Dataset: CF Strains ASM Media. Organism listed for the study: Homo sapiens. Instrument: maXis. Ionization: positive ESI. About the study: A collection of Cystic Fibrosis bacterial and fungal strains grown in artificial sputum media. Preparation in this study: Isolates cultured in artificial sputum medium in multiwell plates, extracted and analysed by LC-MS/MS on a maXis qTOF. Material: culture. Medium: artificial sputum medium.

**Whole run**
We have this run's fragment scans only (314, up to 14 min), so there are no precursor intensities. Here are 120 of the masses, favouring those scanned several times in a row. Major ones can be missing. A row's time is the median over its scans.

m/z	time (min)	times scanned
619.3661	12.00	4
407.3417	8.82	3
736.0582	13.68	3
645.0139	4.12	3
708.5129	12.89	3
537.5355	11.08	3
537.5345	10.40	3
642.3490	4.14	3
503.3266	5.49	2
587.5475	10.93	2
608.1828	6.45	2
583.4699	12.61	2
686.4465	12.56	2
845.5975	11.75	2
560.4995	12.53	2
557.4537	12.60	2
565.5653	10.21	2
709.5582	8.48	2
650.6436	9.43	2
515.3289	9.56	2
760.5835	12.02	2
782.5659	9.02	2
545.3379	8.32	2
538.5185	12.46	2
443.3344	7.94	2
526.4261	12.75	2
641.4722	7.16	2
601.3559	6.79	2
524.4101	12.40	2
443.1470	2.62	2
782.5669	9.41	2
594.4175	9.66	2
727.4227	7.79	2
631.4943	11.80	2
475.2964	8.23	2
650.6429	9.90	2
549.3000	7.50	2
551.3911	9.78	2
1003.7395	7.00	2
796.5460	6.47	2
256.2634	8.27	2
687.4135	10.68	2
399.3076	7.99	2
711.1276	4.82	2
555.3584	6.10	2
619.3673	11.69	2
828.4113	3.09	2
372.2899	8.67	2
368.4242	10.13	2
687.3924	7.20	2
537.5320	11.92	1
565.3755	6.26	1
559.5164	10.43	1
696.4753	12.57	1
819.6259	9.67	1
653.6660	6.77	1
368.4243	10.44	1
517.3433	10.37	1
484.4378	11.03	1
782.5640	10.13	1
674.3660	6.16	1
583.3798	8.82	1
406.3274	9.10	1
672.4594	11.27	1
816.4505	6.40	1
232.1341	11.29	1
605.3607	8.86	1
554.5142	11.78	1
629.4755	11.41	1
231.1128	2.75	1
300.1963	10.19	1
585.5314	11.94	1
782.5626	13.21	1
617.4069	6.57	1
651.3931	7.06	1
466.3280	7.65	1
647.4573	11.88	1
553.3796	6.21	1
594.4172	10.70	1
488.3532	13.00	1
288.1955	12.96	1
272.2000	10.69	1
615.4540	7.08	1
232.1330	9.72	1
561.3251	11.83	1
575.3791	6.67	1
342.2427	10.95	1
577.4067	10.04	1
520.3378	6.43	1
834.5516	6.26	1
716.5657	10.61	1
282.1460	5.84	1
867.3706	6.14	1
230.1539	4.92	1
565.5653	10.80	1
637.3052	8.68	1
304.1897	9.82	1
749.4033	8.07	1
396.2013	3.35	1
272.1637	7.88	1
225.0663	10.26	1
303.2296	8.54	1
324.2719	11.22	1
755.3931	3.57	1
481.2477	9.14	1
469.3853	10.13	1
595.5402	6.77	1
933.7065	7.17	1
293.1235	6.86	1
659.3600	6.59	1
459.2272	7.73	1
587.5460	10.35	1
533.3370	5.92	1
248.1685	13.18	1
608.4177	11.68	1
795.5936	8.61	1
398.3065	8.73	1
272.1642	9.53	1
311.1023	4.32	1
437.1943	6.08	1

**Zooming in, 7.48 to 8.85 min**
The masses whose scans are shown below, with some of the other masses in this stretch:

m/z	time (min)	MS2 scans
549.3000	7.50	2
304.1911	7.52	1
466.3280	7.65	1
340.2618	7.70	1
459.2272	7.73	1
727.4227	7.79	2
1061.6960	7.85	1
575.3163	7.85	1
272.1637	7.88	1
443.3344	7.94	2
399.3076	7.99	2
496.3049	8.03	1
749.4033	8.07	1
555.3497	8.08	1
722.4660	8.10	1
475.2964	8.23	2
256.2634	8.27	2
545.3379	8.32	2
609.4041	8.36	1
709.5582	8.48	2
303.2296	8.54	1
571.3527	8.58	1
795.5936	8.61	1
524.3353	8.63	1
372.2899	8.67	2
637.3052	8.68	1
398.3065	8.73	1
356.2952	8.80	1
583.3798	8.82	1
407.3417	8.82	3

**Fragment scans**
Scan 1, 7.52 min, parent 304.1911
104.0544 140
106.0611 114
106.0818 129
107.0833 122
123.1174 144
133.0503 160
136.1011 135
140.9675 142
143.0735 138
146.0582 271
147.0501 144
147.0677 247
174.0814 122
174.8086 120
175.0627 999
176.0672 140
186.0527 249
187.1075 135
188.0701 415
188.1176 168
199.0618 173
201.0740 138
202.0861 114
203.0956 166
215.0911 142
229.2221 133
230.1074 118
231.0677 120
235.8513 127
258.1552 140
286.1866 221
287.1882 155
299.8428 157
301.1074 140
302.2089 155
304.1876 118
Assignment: Ion formula C18H26NO3+; adduct and structure open. Some main peaks are unassigned, so the spectrum may be mixed.

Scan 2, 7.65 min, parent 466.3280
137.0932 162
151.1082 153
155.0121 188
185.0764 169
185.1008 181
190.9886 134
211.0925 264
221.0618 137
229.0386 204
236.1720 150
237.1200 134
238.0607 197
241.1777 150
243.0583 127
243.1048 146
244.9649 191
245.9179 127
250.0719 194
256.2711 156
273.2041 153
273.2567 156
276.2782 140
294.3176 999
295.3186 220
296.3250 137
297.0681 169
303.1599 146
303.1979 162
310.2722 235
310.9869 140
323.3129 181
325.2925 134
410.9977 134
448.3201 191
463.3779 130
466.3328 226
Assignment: Ion formula C23H49NO6P+; adduct and structure open. This scan alone may not settle the call.

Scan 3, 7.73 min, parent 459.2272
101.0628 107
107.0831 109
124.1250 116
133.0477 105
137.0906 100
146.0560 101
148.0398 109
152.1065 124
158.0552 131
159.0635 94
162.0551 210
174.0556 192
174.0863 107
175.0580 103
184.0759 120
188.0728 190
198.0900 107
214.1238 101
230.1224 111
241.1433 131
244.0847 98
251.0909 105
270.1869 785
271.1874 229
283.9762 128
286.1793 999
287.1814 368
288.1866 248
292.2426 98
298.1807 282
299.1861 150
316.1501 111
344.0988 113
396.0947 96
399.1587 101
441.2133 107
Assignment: Fragments with one fitting formula: 174.0863 C6H12N3O3+. Tentative formulas, best first: C20H35N4O6S+ 0.14.

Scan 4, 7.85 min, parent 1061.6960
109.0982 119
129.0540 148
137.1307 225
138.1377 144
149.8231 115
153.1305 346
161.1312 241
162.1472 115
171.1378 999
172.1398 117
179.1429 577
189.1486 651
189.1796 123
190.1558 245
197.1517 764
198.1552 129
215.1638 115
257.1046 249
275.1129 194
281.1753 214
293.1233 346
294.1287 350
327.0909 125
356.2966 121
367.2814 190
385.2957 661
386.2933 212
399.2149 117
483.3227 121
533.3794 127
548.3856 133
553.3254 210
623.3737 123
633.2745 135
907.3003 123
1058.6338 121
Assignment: Best ion formula, uncertain: C56H101O18+. Another ion of the same compound would help confirm this.
Peak formulas, by exact mass: 129.0540 C6H9O3+; 161.1312 C12H17+; 171.1378 C10H19O2+; 179.1429 C12H19O+; 189.1486 C10H21O3+; 215.1638 C12H23O3+; 275.1129 C12H19O7+; 281.1753 C16H25O4+; 293.1233 C12H21O8+; 327.0909 C11H19O11+; 367.2814 C22H39O4+; 385.2957 C22H41O5+; 399.2149 C24H31O5+; 483.3227 C34H43O2+; 633.2745 C29H45O15+

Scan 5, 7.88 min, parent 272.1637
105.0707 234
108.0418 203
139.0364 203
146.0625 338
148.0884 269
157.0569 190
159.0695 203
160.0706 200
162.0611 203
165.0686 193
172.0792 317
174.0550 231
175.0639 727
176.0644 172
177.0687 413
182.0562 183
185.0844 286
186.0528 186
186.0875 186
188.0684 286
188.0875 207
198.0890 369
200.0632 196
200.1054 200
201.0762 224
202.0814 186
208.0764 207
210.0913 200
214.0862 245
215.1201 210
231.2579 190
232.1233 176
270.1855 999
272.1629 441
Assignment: Best ion formula, uncertain: C17H22NO2+. This scan alone may not settle the call. Some main peaks are unassigned, so the spectrum may be mixed.

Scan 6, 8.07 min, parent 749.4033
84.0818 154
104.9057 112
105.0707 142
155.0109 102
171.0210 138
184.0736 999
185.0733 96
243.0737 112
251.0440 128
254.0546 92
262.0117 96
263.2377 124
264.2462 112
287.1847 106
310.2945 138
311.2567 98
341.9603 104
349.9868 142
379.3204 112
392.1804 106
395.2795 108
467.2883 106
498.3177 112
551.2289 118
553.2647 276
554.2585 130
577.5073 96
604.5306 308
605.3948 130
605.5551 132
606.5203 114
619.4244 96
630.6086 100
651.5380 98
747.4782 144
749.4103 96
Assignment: Fragments with one fitting formula: 105.0707 C8H9+, 84.0818 C5H10N+. Possible markers: 84.0818 (lysine or pipecolate immonium).

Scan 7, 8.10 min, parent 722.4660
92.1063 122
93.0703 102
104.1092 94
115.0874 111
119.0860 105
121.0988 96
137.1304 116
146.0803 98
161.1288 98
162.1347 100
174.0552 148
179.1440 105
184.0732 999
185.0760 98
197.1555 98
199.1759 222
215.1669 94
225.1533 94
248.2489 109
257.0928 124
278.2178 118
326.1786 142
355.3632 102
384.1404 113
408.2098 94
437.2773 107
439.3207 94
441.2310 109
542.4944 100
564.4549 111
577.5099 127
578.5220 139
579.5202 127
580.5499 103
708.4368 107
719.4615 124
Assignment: Fragments with one fitting formula: 146.0803 C6H12NO3+, 119.0860 C9H11+, 115.0874 C5H11N2O+, 93.0703 C7H9+.

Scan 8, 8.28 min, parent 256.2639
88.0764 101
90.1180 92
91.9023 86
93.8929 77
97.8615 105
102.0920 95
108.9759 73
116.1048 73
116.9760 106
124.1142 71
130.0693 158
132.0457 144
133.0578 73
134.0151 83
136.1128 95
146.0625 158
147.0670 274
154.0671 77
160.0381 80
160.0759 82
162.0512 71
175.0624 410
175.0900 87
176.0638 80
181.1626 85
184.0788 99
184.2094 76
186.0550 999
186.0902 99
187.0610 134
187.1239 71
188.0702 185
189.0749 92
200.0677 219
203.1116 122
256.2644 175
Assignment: Best ion formula, uncertain: C16H34NO+. This scan alone may not settle the call. Some main peaks are unassigned, so the spectrum may be mixed.

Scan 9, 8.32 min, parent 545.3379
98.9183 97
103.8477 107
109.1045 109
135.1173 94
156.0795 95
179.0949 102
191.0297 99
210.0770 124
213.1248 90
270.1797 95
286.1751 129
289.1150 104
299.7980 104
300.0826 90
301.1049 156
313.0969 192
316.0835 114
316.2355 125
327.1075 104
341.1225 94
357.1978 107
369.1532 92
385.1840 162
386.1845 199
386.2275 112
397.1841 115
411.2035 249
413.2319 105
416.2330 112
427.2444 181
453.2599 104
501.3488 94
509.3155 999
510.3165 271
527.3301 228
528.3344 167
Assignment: Neutral losses: H2O to 527.3301, 2 H2O to 509.3155. Fragments with one fitting formula: 135.1173 C10H15+.

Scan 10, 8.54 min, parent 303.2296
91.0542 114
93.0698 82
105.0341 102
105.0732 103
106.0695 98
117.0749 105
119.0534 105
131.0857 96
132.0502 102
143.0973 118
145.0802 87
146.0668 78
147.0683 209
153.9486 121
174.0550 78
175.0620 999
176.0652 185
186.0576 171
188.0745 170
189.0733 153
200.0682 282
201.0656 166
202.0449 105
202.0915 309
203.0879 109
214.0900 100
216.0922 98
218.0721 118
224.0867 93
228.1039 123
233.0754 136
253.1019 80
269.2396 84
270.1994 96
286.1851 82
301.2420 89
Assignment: Fragments with one fitting formula: 131.0857 C10H11+, 93.0698 C7H9+, 91.0542 C7H7+.

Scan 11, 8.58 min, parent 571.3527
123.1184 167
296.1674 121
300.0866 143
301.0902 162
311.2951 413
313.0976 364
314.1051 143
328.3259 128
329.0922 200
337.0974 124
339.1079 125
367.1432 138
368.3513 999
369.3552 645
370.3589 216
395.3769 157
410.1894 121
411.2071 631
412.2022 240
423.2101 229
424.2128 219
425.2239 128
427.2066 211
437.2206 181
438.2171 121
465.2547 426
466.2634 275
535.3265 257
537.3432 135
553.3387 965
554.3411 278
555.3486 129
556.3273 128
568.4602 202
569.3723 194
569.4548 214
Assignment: Neutral losses: H2O to 553.3387.

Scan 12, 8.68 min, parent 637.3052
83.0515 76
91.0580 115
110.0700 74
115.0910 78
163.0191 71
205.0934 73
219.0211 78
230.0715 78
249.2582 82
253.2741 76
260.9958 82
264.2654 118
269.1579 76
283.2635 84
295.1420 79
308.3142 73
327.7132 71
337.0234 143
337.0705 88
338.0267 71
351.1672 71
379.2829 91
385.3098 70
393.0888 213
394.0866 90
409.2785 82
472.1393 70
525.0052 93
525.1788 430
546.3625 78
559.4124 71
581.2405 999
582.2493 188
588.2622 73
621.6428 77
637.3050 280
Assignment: Neutral losses: C4H8 to 581.2405. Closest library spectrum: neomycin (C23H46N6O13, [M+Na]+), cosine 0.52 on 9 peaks; too weak to name it.

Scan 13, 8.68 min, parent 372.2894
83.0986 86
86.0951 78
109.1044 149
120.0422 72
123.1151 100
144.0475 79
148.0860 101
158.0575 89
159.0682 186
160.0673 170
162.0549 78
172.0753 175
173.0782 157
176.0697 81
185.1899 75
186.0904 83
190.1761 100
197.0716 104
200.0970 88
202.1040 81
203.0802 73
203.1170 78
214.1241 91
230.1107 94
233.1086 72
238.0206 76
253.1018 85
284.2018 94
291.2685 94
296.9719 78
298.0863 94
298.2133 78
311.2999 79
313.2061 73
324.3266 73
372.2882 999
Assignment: Best ion formula, uncertain: C24H38NO2+.

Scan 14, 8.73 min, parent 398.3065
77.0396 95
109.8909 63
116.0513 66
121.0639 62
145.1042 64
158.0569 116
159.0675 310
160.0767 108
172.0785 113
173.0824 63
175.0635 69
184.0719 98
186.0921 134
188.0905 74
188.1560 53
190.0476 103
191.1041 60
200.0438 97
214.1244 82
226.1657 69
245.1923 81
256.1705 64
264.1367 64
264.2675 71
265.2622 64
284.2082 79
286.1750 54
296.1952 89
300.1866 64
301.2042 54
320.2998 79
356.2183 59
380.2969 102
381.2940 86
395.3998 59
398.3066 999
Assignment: Neutral losses: H2O to 380.2969. Fragments with one fitting formula: 77.0396 C6H5+.

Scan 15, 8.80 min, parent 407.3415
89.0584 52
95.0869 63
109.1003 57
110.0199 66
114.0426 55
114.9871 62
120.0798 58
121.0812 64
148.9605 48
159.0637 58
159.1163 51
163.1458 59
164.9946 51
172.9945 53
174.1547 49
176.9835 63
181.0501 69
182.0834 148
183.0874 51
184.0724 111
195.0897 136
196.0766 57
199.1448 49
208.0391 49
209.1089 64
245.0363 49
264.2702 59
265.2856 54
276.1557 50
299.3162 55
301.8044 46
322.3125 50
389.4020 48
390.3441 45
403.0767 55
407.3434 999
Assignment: Fragments with one fitting formula: 95.0869 C7H11+, 89.0584 C4H9O2+. Possible markers: 89.0584 (polyethylene glycol unit).

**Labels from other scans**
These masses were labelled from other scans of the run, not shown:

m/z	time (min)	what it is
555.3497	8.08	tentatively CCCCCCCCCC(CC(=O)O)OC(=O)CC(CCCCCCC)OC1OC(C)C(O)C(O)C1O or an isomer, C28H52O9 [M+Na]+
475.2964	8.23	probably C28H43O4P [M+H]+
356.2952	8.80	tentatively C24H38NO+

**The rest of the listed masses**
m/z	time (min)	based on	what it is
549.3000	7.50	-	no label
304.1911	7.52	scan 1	probably C18H26NO3+ (the spectrum may be mixed)
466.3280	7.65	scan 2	probably C23H49NO6P+
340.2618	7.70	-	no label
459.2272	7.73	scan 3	no label
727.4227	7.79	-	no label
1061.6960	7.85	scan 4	tentatively C56H101O18+
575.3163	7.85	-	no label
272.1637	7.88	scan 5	tentatively C17H22NO2+ (the spectrum may be mixed)
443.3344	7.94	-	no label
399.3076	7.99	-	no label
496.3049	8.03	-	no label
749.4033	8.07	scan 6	no label
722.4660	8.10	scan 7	no label
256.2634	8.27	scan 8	tentatively C16H34NO+ (the spectrum may be mixed)
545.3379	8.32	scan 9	no label
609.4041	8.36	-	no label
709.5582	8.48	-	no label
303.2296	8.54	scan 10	no label
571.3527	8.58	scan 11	no label
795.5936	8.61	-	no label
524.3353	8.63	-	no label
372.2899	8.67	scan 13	tentatively C24H38NO2+
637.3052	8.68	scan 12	no label
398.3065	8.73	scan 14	no label
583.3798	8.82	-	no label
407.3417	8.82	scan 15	no label